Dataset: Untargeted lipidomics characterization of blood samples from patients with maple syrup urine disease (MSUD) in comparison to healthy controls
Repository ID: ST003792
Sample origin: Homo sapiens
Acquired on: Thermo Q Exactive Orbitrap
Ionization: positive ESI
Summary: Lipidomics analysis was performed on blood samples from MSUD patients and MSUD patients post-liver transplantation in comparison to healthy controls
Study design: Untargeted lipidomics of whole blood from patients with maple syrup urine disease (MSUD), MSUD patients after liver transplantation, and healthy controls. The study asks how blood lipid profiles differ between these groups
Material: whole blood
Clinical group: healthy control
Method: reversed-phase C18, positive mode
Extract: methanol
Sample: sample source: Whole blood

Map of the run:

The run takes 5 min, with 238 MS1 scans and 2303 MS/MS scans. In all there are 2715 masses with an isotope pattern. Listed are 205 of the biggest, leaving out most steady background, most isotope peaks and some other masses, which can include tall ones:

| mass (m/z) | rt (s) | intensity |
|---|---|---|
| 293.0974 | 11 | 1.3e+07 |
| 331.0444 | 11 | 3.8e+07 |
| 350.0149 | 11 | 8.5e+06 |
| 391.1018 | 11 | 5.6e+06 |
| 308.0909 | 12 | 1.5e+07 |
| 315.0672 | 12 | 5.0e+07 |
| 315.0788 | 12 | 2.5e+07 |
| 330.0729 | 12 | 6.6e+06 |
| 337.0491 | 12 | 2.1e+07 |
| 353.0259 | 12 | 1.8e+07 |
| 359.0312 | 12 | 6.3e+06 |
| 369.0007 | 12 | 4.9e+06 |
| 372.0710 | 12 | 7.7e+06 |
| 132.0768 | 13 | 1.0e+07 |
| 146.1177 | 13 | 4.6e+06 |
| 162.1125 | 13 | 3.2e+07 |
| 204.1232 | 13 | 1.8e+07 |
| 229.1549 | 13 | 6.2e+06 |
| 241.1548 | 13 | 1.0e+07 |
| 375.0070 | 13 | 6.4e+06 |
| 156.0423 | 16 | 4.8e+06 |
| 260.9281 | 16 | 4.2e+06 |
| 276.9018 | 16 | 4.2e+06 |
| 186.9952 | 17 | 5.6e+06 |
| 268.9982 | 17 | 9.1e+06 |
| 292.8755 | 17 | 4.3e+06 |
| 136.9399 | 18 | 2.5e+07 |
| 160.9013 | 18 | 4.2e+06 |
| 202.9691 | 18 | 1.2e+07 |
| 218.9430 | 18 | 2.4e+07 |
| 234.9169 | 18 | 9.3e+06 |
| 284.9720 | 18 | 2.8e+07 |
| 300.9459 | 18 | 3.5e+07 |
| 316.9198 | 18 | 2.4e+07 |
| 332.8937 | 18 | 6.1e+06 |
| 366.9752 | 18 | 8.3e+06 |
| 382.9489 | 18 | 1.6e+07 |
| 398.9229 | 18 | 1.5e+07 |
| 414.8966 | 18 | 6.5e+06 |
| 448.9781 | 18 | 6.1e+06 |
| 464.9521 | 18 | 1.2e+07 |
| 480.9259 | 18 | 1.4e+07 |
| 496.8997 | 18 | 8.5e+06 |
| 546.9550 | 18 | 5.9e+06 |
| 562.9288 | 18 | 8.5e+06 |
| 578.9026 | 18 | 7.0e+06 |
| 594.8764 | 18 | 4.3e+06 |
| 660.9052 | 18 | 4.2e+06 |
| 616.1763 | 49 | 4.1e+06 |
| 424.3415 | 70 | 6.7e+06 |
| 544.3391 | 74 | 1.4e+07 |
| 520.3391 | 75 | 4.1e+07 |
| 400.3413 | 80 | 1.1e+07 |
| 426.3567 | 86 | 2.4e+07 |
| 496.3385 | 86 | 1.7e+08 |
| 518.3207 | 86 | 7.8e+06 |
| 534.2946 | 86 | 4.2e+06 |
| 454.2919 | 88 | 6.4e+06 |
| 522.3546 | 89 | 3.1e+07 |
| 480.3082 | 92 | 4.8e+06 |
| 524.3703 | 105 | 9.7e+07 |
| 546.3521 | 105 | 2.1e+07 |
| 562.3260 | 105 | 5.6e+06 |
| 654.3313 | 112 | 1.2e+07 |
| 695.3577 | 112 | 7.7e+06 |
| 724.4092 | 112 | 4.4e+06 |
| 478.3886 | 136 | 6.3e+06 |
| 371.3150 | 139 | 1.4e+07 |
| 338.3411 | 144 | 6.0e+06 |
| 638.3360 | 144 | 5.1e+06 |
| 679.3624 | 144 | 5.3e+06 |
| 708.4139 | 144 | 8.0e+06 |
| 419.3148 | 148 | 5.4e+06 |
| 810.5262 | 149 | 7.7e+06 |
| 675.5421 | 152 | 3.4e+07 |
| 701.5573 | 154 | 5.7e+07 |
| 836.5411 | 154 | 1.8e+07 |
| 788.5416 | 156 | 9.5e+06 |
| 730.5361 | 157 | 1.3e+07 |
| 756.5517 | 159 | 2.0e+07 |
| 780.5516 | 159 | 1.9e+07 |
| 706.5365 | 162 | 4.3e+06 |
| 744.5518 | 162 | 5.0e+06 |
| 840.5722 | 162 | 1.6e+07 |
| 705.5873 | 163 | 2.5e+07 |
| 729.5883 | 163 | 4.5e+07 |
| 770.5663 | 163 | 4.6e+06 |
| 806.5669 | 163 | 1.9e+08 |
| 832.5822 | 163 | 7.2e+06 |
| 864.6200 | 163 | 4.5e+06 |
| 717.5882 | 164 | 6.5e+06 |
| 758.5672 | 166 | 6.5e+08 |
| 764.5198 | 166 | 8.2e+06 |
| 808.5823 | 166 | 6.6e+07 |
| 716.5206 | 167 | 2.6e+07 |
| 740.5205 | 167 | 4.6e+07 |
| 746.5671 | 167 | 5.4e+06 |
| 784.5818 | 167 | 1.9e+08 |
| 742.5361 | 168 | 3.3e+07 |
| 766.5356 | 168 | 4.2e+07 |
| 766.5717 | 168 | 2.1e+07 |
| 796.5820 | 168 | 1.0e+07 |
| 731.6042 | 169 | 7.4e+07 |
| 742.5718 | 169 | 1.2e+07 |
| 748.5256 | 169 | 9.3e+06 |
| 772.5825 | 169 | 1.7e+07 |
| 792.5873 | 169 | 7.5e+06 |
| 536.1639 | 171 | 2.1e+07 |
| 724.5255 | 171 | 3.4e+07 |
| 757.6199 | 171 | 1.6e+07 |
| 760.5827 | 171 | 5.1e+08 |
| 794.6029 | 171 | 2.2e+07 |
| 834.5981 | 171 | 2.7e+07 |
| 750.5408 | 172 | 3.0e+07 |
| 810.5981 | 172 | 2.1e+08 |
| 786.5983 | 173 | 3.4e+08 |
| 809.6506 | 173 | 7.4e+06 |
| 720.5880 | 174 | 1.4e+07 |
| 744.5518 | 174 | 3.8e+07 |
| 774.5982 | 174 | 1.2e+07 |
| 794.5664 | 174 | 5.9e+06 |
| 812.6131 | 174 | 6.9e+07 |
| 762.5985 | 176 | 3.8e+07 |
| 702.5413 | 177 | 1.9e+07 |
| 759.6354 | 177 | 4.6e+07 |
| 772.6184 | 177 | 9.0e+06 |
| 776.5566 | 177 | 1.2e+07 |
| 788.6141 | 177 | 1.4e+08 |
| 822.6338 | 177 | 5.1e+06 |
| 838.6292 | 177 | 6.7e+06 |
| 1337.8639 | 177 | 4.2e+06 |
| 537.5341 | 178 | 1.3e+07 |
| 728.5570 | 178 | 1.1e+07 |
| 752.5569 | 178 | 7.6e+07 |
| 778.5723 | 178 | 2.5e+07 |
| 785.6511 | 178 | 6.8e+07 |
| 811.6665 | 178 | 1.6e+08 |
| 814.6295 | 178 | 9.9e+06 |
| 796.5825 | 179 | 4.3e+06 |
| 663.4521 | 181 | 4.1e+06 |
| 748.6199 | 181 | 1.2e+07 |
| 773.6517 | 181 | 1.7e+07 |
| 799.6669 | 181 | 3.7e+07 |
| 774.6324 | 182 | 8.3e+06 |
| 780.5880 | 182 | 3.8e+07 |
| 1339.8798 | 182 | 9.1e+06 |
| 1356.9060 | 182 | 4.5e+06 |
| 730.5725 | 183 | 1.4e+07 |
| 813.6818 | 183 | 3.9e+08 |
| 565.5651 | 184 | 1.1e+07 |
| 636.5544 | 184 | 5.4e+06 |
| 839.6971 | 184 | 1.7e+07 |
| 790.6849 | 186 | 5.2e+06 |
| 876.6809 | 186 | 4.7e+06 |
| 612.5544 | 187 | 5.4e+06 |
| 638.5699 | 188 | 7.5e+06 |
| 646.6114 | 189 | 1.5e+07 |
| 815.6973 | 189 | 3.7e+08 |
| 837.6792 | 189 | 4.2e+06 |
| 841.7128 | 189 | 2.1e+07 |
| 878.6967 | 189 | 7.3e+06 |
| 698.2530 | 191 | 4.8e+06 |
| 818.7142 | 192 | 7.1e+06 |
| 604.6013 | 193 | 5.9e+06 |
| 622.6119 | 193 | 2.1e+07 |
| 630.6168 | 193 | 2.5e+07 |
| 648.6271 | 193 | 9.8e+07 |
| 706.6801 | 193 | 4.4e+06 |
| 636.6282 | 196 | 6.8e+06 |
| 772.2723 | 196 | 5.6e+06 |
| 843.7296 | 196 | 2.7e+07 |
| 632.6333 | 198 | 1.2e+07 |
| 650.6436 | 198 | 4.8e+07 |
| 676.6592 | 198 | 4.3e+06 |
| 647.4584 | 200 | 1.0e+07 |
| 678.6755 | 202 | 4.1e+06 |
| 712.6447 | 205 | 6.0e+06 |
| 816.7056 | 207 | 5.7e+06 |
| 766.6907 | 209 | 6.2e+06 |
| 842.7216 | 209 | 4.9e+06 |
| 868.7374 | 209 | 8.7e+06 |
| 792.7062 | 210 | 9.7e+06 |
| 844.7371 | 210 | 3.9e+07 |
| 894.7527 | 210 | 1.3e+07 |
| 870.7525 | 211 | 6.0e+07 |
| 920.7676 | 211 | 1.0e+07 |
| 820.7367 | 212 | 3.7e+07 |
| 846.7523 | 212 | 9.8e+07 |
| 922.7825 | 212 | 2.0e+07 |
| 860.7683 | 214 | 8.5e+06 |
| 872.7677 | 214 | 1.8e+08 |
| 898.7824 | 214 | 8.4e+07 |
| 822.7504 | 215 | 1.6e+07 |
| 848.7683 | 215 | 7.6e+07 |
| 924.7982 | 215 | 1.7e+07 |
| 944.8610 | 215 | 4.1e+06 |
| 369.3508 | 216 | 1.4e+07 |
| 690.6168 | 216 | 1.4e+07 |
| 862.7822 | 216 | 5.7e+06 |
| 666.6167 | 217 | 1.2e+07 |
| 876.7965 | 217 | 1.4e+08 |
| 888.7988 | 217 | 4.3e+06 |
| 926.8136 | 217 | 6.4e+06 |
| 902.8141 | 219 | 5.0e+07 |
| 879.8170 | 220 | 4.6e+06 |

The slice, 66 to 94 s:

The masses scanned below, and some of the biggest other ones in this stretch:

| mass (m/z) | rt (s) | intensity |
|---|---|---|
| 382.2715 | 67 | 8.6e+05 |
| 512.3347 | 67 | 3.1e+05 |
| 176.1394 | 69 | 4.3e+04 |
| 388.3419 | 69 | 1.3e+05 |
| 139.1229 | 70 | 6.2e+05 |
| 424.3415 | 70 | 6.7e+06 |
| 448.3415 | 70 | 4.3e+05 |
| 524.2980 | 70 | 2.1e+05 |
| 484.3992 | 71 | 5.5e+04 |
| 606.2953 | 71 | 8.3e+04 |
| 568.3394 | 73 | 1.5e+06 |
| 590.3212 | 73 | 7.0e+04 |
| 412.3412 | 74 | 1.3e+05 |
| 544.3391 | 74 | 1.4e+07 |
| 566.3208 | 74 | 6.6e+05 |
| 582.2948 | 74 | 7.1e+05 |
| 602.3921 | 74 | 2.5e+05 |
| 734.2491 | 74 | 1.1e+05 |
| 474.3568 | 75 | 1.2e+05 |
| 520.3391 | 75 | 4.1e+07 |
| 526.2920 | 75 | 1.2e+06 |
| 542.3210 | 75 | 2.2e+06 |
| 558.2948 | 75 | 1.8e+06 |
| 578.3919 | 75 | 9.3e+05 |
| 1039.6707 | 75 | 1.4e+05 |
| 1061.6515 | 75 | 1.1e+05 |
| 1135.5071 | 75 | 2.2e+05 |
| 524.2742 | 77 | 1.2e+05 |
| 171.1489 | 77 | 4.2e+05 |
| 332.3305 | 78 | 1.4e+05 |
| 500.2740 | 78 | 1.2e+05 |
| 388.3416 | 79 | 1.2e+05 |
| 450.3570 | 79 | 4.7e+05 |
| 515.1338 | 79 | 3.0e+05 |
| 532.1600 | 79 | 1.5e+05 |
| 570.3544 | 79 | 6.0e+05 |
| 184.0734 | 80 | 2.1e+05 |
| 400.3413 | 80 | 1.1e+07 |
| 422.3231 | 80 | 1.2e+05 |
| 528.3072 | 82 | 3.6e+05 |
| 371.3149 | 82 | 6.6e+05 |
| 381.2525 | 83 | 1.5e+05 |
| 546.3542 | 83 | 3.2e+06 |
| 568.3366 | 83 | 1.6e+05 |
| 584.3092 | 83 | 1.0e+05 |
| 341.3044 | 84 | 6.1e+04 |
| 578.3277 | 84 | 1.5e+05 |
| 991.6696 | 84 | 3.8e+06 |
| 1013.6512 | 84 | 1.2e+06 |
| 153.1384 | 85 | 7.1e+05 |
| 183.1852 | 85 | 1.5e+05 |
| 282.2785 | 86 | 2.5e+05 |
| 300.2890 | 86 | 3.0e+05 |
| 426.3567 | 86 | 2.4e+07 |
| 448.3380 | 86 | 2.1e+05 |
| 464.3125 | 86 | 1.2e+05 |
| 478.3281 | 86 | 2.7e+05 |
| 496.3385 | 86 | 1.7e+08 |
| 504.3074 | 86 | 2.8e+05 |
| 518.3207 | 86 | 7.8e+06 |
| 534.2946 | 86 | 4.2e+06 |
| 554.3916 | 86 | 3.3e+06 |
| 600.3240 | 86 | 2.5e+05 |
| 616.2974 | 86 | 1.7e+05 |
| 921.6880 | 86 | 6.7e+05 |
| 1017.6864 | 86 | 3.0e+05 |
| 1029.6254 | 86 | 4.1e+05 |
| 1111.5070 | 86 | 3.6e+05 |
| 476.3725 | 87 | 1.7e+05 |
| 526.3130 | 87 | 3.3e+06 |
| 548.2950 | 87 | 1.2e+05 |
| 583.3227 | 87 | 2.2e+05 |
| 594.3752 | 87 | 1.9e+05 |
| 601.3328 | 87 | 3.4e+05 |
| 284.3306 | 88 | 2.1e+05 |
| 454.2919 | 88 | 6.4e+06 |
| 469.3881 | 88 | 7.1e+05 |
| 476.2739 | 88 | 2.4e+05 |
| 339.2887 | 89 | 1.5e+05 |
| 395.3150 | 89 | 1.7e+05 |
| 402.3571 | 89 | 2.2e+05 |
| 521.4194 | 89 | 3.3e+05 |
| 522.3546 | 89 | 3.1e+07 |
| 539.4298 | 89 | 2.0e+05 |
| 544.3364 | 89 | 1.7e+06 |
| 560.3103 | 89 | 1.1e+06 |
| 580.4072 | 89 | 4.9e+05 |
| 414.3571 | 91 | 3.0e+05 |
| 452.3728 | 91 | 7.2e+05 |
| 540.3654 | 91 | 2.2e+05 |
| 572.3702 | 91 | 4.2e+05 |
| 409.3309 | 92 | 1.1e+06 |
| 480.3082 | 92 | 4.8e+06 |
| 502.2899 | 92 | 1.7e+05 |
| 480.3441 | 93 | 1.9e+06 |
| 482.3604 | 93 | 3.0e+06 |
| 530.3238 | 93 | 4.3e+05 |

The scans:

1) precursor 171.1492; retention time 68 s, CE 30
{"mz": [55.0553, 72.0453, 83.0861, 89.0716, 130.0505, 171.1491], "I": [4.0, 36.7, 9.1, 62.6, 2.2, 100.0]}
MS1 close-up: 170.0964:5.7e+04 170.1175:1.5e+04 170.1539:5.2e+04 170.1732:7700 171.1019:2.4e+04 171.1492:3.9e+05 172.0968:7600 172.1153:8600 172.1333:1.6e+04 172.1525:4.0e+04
Likely formula C9H18N2O ([M+H]+, ion C9H19N2O+).
Chance of each structure for C9H18N2O [M+H]+: 3-Cyclohexyl-1,1-dimethylurea, CN(C)C(=O)NC1CCCCC1 0.28 | none of these 0.72
Peak assignments: 55.0553 C4H7+ | 72.0453 C3H6NO+ | 83.0861 C6H11+ | 89.0716 C3H9N2O+ | 171.1491 precursor

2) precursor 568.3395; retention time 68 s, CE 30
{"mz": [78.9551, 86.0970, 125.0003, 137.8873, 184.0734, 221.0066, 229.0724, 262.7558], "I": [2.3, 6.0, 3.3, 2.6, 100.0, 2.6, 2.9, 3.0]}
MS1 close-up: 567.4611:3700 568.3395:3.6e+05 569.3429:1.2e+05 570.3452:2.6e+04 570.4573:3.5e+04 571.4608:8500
A weak lead: LPC 22:6, C30H50NO7P, [M+H]+.
Peak assignments: 86.0970 C5H12N+ | 184.0734 C5H15NO4P+

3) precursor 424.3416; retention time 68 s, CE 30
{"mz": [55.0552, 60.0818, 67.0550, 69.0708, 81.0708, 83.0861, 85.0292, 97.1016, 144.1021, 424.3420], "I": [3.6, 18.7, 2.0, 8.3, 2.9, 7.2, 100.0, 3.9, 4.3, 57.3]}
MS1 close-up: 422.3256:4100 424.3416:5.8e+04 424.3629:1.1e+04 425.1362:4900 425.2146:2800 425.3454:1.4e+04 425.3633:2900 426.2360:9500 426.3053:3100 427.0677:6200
Composition C25H46NO4+; not identified further. Likely class: Fatty Acyls.
Peak assignments: 60.0818 C3H10N+ | 69.0708 C5H9+ | 83.0861 C6H11+ | 85.0292 C4H5O2+ | 144.1021 C7H14NO2+ | 424.3420 precursor

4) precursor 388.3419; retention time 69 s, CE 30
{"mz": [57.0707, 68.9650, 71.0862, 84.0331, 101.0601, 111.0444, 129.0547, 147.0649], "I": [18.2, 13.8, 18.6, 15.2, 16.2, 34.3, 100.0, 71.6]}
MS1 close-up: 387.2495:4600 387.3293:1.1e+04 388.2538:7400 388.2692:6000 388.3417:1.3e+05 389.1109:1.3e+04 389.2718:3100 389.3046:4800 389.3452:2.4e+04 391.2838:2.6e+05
C22H42O4, seen as [M+NH4]+; assigned to Di(2-ethylhexyl) adipate, CCCCC(CC)COC(=O)CCCCC(=O)OCC(CC)CCCC. Likely class: Fatty Acyls.
Chance of each structure for C22H42O4 [M+NH4]+: Di(2-ethylhexyl) adipate, CCCCC(CC)COC(=O)CCCCC(=O)OCC(CC)CCCC 0.93 | none of these 0.07
Peak assignments: 57.0707 C4H9+ from *CCCC | 71.0862 C5H11+ | 101.0601 C5H9O2+ | 111.0444 C6H7O2+ | 129.0547 C6H9O3+

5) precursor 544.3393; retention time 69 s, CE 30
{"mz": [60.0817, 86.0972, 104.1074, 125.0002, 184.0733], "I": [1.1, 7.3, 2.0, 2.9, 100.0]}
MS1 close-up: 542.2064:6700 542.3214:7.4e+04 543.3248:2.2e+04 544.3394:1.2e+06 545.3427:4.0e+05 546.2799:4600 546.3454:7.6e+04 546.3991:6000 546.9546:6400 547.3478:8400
Level 3: LPC 20:4 | C28H50NO7P | [M+H]+.
Peak assignments: 86.0972 C5H12N+ | 184.0733 C5H15NO4P+

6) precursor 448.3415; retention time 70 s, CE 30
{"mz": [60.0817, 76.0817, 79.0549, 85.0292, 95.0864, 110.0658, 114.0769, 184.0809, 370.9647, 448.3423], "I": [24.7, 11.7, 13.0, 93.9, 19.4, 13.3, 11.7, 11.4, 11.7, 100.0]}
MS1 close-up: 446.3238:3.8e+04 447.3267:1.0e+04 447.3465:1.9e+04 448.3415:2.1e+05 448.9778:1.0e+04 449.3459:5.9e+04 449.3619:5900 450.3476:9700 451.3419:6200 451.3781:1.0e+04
Composition C27H46NO4+; not identified further.
Peak assignments: 60.0817 C3H10N+ | 79.0549 C6H7+ | 85.0292 C4H5O2+ | 95.0864 C7H11+ | 448.3423 precursor

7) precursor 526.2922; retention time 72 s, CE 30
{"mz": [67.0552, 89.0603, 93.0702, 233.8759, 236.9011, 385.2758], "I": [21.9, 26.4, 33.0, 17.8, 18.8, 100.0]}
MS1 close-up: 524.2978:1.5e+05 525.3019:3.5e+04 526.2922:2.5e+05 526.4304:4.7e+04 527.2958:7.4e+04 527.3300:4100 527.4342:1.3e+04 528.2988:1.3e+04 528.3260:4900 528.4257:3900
Lipid: LPE 22:6 (C27H44NO7P, [M+H]+).
Peak assignments: 67.0552 C5H7+ | 93.0702 C7H9+ | 385.2758 C25H37O3+

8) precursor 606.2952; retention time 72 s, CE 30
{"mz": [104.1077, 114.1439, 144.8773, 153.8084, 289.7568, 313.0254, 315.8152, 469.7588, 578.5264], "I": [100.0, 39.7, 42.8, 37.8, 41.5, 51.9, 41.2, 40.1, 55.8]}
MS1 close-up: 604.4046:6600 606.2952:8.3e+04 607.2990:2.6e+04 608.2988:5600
Appears at about the same time as scan 2, and together they fit one molecule, C30H50NO7P, as [M+H]+ there and [M+K]+ here. So this ion is probably C30H50KNO7P+.

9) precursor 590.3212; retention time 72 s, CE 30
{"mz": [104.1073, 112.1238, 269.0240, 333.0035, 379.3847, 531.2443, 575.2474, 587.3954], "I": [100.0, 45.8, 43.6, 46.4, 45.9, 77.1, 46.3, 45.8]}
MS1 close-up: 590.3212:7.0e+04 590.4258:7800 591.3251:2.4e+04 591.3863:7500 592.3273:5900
Appears at about the same time as scan 2, and the two masses fit one molecule, C30H50NO7P, as [M+H]+ there and [M+Na]+ here. Likely the lipid LPC 22:6 (C30H50NO7P, [M+Na]+).

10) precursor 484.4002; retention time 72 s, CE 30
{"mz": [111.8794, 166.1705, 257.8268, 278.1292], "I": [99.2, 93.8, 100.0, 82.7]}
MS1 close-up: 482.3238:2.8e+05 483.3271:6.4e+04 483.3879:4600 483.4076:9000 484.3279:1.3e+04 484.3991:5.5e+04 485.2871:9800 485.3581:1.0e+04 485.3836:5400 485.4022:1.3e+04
Best ion formula, uncertain: C25H56NO7+. The selected precursor is its M+2 isotope peak.

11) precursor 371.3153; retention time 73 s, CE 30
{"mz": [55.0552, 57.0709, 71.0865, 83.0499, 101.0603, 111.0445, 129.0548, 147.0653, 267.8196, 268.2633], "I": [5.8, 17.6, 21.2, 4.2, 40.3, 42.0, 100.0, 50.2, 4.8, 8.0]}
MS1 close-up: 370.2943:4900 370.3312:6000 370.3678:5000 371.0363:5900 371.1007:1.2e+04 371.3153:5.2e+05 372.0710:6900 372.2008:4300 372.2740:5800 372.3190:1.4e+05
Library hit: Di(2-ethylhexyl) adipate; C22H42O4; [M+H]+; CCCCC(CC)COC(=O)CCCCC(=O)OCC(CC)CCCC.
Peak assignments: 55.0552 C4H7+ | 57.0709 C4H9+ from *CCCC | 71.0865 C5H11+ | 83.0499 C5H7O+ | 101.0603 C5H9O2+ | 111.0445 C6H7O2+ | 129.0548 C6H9O3+ | 147.0653 C6H11O4+

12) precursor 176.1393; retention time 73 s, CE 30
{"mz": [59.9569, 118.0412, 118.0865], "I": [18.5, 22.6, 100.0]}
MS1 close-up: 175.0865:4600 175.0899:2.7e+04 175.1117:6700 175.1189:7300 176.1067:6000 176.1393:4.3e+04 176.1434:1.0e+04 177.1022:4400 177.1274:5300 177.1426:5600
Best ion formula, uncertain: C7H18N3O2+.
Peak assignments: 118.0865 C5H12NO2+

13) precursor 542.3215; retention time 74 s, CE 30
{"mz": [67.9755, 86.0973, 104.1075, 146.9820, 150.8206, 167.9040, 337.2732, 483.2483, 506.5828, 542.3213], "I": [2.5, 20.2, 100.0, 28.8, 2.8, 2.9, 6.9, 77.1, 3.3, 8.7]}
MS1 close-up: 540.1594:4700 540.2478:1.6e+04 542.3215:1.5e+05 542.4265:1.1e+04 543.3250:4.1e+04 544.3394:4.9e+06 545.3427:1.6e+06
Likely formula C26H50NO7P ([M+Na]+, ion C26H50NNaO7P+).
Peak assignments: 86.0973 C5H12N+ | 104.1075 C5H14NO+ | 146.9820 C2H5NaO4P+ | 337.2732 C19H38NaO3+ | 483.2483 C23H41NaO7P+ | 542.3213 precursor

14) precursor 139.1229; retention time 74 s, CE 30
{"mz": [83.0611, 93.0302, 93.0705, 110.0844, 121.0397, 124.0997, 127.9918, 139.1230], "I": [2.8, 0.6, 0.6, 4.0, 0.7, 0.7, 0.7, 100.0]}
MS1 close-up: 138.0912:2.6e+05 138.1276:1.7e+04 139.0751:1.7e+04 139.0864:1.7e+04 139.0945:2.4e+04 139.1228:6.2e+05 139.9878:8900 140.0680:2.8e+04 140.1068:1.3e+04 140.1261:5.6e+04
Likely formula C8H14N2 ([M+H]+, ion C8H15N2+).
Chance of each structure: C4mim, CCCCn1cc[n+](C)c1 as [M]+ 0.16 | 5-butan-2-yl-1-methylimidazole, CCC(C)c1cncn1C as [M+H]+ 0.08 | 5-butan-2-yl-2-methyl-1H-imidazole, CCC(C)c1cnc(C)[nH]1 as [M+H]+ 0.04 | 2-butan-2-yl-5-methyl-1H-imidazole, CCC(C)c1ncc(C)[nH]1 as [M+H]+ 0.03 | none of these 0.69
Peak assignments: 83.0611 C4H7N2+ | 93.0705 C7H9+ | 139.1230 precursor

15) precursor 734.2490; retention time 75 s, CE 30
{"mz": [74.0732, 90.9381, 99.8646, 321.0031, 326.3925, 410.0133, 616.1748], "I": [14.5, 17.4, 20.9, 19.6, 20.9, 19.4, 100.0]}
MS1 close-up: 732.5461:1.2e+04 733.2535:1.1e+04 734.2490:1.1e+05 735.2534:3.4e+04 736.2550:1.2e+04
Tentative formulas, best first: C31H44NO19+, score 0.27. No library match.

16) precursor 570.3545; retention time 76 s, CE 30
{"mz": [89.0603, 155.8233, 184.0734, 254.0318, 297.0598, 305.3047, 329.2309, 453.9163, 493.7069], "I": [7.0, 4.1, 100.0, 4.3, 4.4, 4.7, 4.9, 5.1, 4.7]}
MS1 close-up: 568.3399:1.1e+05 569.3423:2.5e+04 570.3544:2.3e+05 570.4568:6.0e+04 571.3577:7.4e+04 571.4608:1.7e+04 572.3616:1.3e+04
Likely the lipid LPC 22:5 (C30H53NO7P, [M]+).
Peak assignments: 184.0734 C5H15NO4P+

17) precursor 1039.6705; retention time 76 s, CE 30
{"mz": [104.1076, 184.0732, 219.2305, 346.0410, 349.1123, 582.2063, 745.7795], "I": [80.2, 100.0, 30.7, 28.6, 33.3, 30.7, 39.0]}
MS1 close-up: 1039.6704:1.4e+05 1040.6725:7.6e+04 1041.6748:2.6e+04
Comes out with scan 13, and the two masses fit one molecule, C26H50NO7P, as [M+Na]+ there and [2M+H]+ here. Likely the lipid LPC 18:2 (C26H50NO7P, [2M+H]+). Another ion of the same compound would help confirm this.
Peak assignments: 104.1076 C5H14NO+ | 745.7795 C51H101O2+

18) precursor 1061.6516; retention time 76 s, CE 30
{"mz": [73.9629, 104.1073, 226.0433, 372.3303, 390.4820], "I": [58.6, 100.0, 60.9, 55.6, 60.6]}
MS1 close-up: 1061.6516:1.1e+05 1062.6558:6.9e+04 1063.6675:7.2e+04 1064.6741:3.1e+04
Elutes with scan 17, and the two masses fit one molecule, C26H50NO7P, as [2M+H]+ there and [2M+Na]+ here. So this ion is probably C52H100N2NaO14P2+.

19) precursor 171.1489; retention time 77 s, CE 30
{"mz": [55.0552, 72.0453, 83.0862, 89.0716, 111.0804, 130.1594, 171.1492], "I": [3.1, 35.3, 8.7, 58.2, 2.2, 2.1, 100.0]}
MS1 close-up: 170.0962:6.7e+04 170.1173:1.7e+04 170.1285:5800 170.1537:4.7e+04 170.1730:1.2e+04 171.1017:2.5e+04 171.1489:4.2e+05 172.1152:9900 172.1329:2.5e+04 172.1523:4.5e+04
Composition C9H19N2O+; not identified further.
Peak assignments: 55.0552 C4H7+ | 72.0453 C3H6NO+ | 83.0862 C6H11+ | 89.0716 C3H9N2O+ | 171.1492 precursor

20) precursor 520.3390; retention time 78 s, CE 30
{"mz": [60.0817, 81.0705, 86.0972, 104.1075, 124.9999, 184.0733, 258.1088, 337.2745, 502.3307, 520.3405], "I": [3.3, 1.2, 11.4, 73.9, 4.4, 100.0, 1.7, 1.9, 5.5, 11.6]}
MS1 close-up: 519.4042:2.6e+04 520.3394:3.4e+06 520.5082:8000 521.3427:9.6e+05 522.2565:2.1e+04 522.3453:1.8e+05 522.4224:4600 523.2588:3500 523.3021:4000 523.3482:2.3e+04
Comes out with scan 17, and the two masses fit one molecule, C26H50NO7P, as [2M+H]+ there and [M+H]+ here. Level 3: LPC 18:2 | C26H50NO7P | [M+H]+.
Peak assignments: 86.0972 C5H12N+ | 104.1075 C5H14NO+ | 124.9999 C2H6O4P+ | 184.0733 C5H15NO4P+ | 502.3307 C26H49NO6P+ | 520.3405 precursor

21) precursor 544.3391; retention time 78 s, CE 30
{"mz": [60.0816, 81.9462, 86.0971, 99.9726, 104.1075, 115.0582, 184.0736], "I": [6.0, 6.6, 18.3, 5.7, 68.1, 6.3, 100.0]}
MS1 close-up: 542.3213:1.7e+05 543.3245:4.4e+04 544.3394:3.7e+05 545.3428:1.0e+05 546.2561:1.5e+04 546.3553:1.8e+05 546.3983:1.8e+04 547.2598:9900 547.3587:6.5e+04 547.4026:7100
lysophosphatidylcholine; LPC 20:4; C28H50NO7P; [M+H]+.
Peak assignments: 60.0816 C3H10N+ | 86.0971 C5H12N+ | 104.1075 C5H14NO+ | 184.0736 C5H15NO4P+

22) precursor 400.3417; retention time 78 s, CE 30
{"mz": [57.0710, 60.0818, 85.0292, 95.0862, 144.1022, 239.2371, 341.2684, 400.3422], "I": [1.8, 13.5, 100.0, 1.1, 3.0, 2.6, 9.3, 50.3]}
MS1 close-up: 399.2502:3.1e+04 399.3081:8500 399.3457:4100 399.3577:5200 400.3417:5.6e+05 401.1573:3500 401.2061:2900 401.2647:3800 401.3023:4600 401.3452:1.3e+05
Composition C23H46NO4+; not identified further.
Peak assignments: 60.0818 C3H10N+ | 85.0292 C4H5O2+ | 400.3422 precursor

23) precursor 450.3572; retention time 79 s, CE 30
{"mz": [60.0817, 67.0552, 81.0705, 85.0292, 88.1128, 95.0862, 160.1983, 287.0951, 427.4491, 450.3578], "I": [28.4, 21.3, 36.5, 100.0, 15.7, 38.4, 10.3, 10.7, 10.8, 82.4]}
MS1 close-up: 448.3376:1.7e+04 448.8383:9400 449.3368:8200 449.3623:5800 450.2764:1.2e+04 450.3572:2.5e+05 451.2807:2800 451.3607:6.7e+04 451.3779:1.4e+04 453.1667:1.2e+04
Composition C27H48NO4+; not identified further. Likely class: Fatty Acyls.
Peak assignments: 60.0817 C3H10N+ | 67.0552 C5H7+ | 81.0705 C6H9+ | 85.0292 C4H5O2+ | 88.1128 C5H14N+ | 95.0862 C7H11+ | 450.3578 precursor

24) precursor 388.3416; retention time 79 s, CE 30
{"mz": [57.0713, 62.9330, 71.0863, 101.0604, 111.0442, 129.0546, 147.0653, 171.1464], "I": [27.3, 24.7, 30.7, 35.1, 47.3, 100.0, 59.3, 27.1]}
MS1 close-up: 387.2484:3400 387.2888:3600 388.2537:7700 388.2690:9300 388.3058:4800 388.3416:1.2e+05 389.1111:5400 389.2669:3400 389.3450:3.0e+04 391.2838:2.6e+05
Composition C22H46NO4+; not identified further.
Peak assignments: 71.0863 C5H11+ | 101.0604 C5H9O2+ | 111.0442 C6H7O2+ | 129.0546 C6H9O3+ | 147.0653 C6H11O4+

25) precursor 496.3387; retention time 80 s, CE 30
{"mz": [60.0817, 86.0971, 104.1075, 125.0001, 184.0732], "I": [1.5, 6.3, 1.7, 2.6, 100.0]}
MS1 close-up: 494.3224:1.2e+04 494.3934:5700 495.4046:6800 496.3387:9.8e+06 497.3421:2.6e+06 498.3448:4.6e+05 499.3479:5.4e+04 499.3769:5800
Composition C24H51NO7P+; not identified further.
Peak assignments: 86.0971 C5H12N+

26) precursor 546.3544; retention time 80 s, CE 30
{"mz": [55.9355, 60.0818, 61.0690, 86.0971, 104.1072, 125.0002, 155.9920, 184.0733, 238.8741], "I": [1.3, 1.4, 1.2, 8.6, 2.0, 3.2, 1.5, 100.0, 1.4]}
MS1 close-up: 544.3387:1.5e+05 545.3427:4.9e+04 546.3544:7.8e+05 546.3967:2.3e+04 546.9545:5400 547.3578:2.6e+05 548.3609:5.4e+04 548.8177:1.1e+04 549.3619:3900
[M+H]+ of LPC 20:3, C28H52NO7P (rule-based lipid annotation).
Peak assignments: 86.0971 C5H12N+ | 184.0733 C5H15NO4P+

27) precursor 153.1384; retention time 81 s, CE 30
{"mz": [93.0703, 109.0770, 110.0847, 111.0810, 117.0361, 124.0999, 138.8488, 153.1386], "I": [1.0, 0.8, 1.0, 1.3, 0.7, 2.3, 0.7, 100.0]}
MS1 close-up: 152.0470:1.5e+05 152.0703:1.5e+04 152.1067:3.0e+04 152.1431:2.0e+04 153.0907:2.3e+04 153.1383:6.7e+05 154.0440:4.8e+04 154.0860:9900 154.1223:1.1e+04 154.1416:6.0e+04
Composition C9H17N2+; not identified further.
Peak assignments: 93.0703 C7H9+ | 109.0770 C6H9N2+ | 153.1386 precursor

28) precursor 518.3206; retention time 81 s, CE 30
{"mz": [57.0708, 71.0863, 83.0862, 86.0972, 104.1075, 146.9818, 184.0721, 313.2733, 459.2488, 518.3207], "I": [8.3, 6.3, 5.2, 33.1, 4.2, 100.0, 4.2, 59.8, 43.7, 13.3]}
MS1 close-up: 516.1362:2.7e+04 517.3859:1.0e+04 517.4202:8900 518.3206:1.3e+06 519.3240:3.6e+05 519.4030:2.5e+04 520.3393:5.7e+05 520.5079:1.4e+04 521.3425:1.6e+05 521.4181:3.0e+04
Appears at about the same time as scan 25, and together they fit one molecule, C24H50NO7P, as [M+H]+ there and [M+Na]+ here. That would make the ion C24H50NNaO7P+.
Peak assignments: 57.0708 C4H9+ | 71.0863 C5H11+ | 83.0862 C6H11+ | 86.0972 C5H12N+ | 104.1075 C5H14NO+ | 146.9818 C2H5NaO4P+ | 459.2488 C21H41NaO7P+ | 518.3207 precursor

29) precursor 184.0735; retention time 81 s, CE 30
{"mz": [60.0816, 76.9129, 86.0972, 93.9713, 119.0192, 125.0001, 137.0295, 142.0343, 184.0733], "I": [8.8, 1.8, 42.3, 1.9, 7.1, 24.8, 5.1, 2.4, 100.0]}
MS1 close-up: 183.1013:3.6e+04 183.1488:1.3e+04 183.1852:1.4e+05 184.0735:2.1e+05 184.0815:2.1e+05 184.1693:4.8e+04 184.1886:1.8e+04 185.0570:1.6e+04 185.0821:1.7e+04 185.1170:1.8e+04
Appears at about the same time as scan 16, whose fragments include this mass, so it may be a piece formed before the scan. Going by this scan only: Composition C5H15NO4P+; not identified further.
Peak assignments: 60.0816 C3H10N+ | 86.0972 C5H12N+ | 125.0001 C2H6O4P+ | 184.0733 precursor

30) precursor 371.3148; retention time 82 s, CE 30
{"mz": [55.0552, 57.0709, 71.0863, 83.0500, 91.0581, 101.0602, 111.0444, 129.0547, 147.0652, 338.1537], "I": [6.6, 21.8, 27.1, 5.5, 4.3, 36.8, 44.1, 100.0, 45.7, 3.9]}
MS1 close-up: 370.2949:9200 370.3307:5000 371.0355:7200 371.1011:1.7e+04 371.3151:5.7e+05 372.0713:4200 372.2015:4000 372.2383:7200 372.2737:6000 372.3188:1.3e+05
Level 2: Di(2-ethylhexyl) adipate | C22H42O4 | [M+H]+ | CCCCC(CC)COC(=O)CCCCC(=O)OCC(CC)CCCC.
Peak assignments: 55.0552 C4H7+ | 57.0709 C4H9+ from *CCCC | 71.0863 C5H11+ | 83.0500 C5H7O+ | 101.0602 C5H9O2+ | 111.0444 C6H7O2+ | 129.0547 C6H9O3+ | 147.0652 C6H11O4+

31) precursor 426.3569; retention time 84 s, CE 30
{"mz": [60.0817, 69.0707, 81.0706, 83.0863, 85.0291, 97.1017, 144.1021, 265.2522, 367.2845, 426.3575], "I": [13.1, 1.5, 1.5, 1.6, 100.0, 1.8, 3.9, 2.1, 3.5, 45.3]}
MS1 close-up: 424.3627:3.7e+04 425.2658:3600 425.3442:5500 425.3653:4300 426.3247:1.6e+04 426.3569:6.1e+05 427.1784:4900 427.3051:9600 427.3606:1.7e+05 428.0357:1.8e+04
Composition C25H48NO4+; not identified further. Likely class: Fatty Acyls.
Peak assignments: 60.0817 C3H10N+ | 85.0291 C4H5O2+ | 426.3575 precursor

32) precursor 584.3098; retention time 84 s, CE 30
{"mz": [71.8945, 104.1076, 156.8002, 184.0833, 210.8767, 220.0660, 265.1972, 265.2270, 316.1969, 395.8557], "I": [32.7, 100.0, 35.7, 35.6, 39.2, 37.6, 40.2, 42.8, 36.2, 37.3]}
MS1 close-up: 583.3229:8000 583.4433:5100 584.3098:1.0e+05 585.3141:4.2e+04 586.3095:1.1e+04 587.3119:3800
Appears at about the same time as scan 26, and the two masses fit one molecule, C28H52NO7P, as [M+H]+ there and [M+K]+ here. That would make the ion C28H52KNO7P+.

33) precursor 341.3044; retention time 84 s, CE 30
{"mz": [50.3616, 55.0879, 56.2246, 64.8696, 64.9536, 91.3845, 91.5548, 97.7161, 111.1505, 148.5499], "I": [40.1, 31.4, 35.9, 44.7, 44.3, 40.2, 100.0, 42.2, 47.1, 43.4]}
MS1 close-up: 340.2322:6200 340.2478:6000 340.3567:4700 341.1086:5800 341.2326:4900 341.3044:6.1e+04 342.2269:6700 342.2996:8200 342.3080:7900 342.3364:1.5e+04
Composition C21H41O3+; not identified further. A better scan would help confirm this. Much of the strong signal is not assigned to this ion.

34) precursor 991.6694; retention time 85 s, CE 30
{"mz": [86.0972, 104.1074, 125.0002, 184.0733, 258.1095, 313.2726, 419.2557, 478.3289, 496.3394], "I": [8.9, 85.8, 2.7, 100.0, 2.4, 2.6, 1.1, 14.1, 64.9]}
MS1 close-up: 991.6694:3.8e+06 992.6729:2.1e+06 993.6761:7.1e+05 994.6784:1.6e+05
Appears at about the same time as scan 25, and together they fit one molecule, C24H50NO7P, as [M+H]+ there and [2M+H]+ here. So this ion is probably C48H101N2O14P2+.
Peak assignments: 86.0972 C5H12N+ | 104.1074 C5H14NO+ | 184.0733 C5H15NO4P+

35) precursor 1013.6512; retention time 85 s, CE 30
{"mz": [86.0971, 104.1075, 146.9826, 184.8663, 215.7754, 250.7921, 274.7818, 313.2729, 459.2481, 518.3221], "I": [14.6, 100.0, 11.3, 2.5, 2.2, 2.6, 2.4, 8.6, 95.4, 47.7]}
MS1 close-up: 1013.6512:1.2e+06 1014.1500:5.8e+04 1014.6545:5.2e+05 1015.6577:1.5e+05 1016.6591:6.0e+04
Elutes with scan 25, and together they fit one molecule, C24H50NO7P, as [M+H]+ there and [2M+Na]+ here. The ion is then C48H100N2NaO14P2+.
Peak assignments: 86.0971 C5H12N+ | 104.1075 C5H14NO+ | 146.9826 C2H5NaO4P+

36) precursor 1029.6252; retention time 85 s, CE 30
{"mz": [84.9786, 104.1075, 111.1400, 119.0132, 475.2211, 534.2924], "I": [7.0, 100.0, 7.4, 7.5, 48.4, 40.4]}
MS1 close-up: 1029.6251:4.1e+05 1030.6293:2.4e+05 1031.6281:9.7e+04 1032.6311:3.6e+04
Appears at about the same time as scan 25, and the two masses fit one molecule, C24H50NO7P, as [M+H]+ there and [2M+K]+ here. So this ion is probably C48H100KN2O14P2+.
Peak assignments: 104.1075 C5H14NO+

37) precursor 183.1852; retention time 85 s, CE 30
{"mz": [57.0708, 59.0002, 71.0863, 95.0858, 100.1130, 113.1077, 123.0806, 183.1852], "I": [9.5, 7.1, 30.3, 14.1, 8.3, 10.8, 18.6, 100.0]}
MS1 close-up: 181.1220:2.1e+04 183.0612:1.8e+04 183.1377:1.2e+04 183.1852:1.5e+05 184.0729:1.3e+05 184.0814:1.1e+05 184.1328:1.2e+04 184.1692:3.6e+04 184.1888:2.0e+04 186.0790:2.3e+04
Composition C11H23N2+; not identified further.
Peak assignments: 57.0708 C4H9+ | 71.0863 C5H11+ | 95.0858 C7H11+ | 100.1130 C6H14N+ | 113.1077 C6H13N2+ | 183.1852 precursor

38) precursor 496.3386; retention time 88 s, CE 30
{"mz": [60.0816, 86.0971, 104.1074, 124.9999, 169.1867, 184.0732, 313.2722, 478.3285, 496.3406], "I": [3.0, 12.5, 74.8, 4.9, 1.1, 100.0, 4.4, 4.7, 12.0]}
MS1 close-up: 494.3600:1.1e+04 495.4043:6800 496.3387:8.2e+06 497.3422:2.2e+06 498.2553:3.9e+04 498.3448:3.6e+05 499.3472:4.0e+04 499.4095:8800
[M+H]+ of LPC 16:0, C24H50NO7P (rule-based lipid annotation).
Peak assignments: 86.0971 C5H12N+ | 104.1074 C5H14NO+ | 124.9999 C2H6O4P+ | 184.0732 C5H15NO4P+ | 496.3406 precursor

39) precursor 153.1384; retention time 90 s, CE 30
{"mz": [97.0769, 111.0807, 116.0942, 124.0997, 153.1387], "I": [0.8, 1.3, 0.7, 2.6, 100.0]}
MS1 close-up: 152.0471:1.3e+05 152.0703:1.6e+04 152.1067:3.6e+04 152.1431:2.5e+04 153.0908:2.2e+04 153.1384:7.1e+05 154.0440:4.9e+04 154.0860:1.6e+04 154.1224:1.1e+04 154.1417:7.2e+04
Composition C9H17N2+; not identified further.
Peak assignments: 97.0769 C5H9N2+ | 153.1387 precursor

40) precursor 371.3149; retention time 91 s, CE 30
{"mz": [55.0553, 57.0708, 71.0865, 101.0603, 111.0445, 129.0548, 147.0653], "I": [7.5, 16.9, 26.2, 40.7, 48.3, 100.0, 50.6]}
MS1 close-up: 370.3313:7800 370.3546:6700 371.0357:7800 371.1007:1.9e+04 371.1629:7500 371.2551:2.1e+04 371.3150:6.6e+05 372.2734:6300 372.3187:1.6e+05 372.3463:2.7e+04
Neutral formula C22H42O4 ([M+H]+); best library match Di(2-ethylhexyl) adipate, SMILES CCCCC(CC)COC(=O)CCCCC(=O)OCC(CC)CCCC.
Peak assignments: 55.0553 C4H7+ | 57.0708 C4H9+ from *CCCC | 71.0865 C5H11+ | 101.0603 C5H9O2+ | 111.0445 C6H7O2+ | 129.0548 C6H9O3+ | 147.0653 C6H11O4+

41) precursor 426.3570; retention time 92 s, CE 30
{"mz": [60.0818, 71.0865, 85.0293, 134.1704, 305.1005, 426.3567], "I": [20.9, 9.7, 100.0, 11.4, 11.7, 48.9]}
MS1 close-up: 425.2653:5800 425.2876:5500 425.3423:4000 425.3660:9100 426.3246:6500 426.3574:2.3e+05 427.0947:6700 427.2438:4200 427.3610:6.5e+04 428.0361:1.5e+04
Composition C25H48NO4+; not identified further.
Peak assignments: 60.0818 C3H10N+ | 71.0865 C5H11+ | 85.0293 C4H5O2+ | 426.3567 precursor

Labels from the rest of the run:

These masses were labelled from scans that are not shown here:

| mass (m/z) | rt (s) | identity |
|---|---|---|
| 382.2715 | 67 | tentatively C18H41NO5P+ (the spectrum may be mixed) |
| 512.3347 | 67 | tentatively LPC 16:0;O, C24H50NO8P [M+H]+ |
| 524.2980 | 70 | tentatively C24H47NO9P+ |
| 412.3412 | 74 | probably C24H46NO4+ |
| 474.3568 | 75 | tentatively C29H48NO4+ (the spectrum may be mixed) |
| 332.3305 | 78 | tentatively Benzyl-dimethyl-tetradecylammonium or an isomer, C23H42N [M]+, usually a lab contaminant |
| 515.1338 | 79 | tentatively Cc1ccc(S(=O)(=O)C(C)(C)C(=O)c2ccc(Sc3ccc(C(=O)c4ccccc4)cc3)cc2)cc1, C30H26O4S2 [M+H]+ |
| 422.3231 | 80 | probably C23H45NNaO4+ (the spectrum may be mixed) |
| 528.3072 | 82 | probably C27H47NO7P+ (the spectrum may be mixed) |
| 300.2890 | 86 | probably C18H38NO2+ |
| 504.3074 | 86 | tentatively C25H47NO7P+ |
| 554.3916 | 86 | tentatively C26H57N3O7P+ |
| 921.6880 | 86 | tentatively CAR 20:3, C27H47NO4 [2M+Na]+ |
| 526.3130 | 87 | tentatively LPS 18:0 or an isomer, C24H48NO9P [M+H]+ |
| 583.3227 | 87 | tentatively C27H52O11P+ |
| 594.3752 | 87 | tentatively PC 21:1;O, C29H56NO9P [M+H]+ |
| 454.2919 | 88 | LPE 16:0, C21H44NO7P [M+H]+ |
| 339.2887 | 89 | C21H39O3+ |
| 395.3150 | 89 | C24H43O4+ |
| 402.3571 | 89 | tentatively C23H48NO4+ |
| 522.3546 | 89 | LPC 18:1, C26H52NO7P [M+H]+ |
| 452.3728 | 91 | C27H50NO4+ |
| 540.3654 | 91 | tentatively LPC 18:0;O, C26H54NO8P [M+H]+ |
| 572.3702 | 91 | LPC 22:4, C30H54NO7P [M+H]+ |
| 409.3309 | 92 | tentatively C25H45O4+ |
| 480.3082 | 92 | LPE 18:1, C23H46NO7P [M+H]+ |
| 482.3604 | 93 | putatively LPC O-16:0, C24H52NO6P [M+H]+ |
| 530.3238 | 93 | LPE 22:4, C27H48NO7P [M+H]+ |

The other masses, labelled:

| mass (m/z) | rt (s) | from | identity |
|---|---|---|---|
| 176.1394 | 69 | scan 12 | tentatively C7H18N3O2+ |
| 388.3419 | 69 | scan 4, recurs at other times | Di(2-ethylhexyl) adipate, C22H42O4 [M+NH4]+, usually a lab contaminant (perhaps background, or a peak's tail) |
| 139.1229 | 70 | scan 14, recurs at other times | probably C8H14N2 [M+H]+ (perhaps background, or a peak's tail) |
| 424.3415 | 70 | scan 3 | C25H46NO4+ |
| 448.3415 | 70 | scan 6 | C27H46NO4+ |
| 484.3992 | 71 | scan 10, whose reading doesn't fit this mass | unknown |
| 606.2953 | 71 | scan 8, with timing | probably [M+K]+ of the molecule that gives 590.3212 (likely LPC 22:6) |
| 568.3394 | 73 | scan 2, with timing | probably [M+H]+ of the molecule that gives 590.3212 (likely LPC 22:6) |
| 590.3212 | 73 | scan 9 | likely LPC 22:6, C30H50NO7P [M+Na]+ |
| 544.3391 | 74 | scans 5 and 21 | LPC 20:4, C28H50NO7P [M+H]+ |
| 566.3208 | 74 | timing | probably [M+Na]+ of the molecule that gives 544.3391 (LPC 20:4) |
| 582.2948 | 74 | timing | probably [M+K]+ of the molecule that gives 544.3391 (LPC 20:4) |
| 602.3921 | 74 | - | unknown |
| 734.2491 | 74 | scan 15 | unknown |
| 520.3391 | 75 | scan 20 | LPC 18:2, C26H50NO7P [M+H]+ |
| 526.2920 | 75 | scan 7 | LPE 22:6, C27H44NO7P [M+H]+ |
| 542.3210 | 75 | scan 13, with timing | probably [M+Na]+ of the molecule that gives 520.3391 (LPC 18:2) |
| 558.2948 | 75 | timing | probably [M+K]+ of the molecule that gives 520.3391 (LPC 18:2) |
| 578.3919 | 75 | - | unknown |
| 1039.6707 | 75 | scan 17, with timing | probably [2M+H]+ of the molecule that gives 520.3391 (LPC 18:2) |
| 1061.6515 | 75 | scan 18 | probably C52H100N2NaO14P2+ (the spectrum may be mixed) |
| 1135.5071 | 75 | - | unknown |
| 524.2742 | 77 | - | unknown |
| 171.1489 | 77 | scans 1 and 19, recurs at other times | probably C9H18N2O [M+H]+ (perhaps background, or a peak's tail) |
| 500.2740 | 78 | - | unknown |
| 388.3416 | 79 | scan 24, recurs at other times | C22H46NO4+ (perhaps background, or a peak's tail) |
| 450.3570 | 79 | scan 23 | C27H48NO4+ |
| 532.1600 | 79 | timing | probably [M+NH4]+ of the molecule that gives 515.1338 (C30H26O4S2) |
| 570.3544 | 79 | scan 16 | likely LPC 22:5, C30H53NO7P [M]+ |
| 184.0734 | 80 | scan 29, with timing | C5H15NO4P+, probably an in-source fragment of the molecule that gives 570.3544 (likely LPC 22:5) |
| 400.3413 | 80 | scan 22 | C23H46NO4+ |
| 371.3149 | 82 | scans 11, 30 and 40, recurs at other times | putatively Di(2-ethylhexyl) adipate, C22H42O4 [M+H]+, usually a lab contaminant (perhaps background, or a peak's tail) |
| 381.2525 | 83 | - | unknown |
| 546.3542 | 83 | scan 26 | LPC 20:3, C28H52NO7P [M+H]+ |
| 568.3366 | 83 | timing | probably [M+Na]+ of the molecule that gives 546.3542 (LPC 20:3) |
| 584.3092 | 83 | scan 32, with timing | probably [M+K]+ of the molecule that gives 546.3542 (LPC 20:3) |
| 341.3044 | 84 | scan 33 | probably C21H41O3+ (the spectrum may be mixed) |
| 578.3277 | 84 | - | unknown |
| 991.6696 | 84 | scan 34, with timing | probably [2M+H]+ of the molecule that gives 496.3385 (LPC 16:0) |
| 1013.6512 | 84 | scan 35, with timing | probably [2M+Na]+ of the molecule that gives 496.3385 (LPC 16:0) |
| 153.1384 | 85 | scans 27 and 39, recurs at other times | C9H17N2+ (perhaps background, or a peak's tail) |
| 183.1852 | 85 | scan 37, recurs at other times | C11H23N2+ (perhaps background, or a peak's tail) |
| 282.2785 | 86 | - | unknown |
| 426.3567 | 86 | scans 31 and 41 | C25H48NO4+, which with 448.3380 and 464.3125 fits [M+H]+ of C25H47NO4 |
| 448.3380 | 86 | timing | probably [M+Na]+ of the molecule that gives 426.3567 (C25H47NO4) |
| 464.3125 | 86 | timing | probably [M+K]+ of the molecule that gives 426.3567 (C25H47NO4) |
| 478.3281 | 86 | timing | probably [M+H-H2O]+ of the molecule that gives 496.3385 (LPC 16:0) |
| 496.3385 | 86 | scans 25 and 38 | LPC 16:0, C24H50NO7P [M+H]+ |
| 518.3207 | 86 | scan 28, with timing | probably [M+Na]+ of the molecule that gives 496.3385 (LPC 16:0) |
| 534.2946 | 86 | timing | probably [M+K]+ of the molecule that gives 496.3385 (LPC 16:0) |
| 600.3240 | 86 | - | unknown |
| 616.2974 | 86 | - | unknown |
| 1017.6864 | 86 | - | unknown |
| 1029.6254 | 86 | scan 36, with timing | probably [2M+K]+ of the molecule that gives 496.3385 (LPC 16:0) |
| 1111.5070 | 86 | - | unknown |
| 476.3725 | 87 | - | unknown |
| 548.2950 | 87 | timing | probably [M+Na]+ of the molecule that gives 526.3130 (tentatively LPS 18:0 or an isomer) |
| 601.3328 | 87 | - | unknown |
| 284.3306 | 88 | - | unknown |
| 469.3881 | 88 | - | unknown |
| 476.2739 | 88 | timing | probably [M+Na]+ of the molecule that gives 454.2919 (LPE 16:0) |
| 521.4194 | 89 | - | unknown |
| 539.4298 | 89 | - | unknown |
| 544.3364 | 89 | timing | probably [M+Na]+ of the molecule that gives 522.3546 (LPC 18:1) |
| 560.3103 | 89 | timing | probably [M+K]+ of the molecule that gives 522.3546 (LPC 18:1) |
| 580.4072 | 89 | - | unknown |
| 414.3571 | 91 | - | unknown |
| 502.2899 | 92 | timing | probably [M+Na]+ of the molecule that gives 480.3082 (LPE 18:1) |
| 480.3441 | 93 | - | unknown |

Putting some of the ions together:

- At 73 s, 3 masses probably come from one molecule, likely LPC 22:6 (C30H50NO7P): 590.3212 [M+Na]+, 568.3394 [M+H]+ and 606.2953 [M+K]+.
- At 74 s, 3 masses probably come from one molecule, LPC 20:4 (C28H50NO7P): 544.3391 [M+H]+, 566.3208 [M+Na]+ and 582.2948 [M+K]+.
- At 75 s, 4 masses probably come from one molecule, LPC 18:2 (C26H50NO7P): 520.3391 [M+H]+, 542.3210 [M+Na]+, 558.2948 [M+K]+ and 1039.6707 [2M+H]+.
- At 79 s, 2 masses probably come from one molecule, likely LPC 22:5 (C30H53NO7P): 570.3544 [M]+ and 184.0734 fragment.
- At 79 s, 2 masses probably come from one molecule, tentatively Cc1ccc(S(=O)(=O)C(C)(C)C(=O)c2ccc(Sc3ccc(C(=O)c4ccccc4)cc3)cc2)cc1 (C30H26O4S2): 515.1338 [M+H]+ and 532.1600 [M+NH4]+.
- At 83 s, 3 masses probably come from one molecule, LPC 20:3 (C28H52NO7P): 546.3542 [M+H]+, 568.3366 [M+Na]+ and 584.3092 [M+K]+.
- At 86 s, 7 masses probably come from one molecule, LPC 16:0 (C24H50NO7P): 496.3385 [M+H]+, 518.3207 [M+Na]+, 534.2946 [M+K]+, 478.3281 [M+H-H2O]+, 991.6696 [2M+H]+, 1013.6512 [2M+Na]+ and 1029.6254 [2M+K]+.
- At 86 s, 3 masses probably come from one molecule, C25H47NO4: 426.3567 [M+H]+, 448.3380 [M+Na]+ and 464.3125 [M+K]+.
- At 87 s, 2 masses probably come from one molecule, tentatively LPS 18:0 or an isomer (C24H48NO9P): 526.3130 [M+H]+ and 548.2950 [M+Na]+.
- At 88 s, 2 masses probably come from one molecule, LPE 16:0 (C21H44NO7P): 454.2919 [M+H]+ and 476.2739 [M+Na]+.
- At 89 s, 3 masses probably come from one molecule, LPC 18:1 (C26H52NO7P): 522.3546 [M+H]+, 544.3364 [M+Na]+ and 560.3103 [M+K]+.
- At 92 s, 2 masses probably come from one molecule, LPE 18:1 (C23H46NO7P): 480.3082 [M+H]+ and 502.2899 [M+Na]+.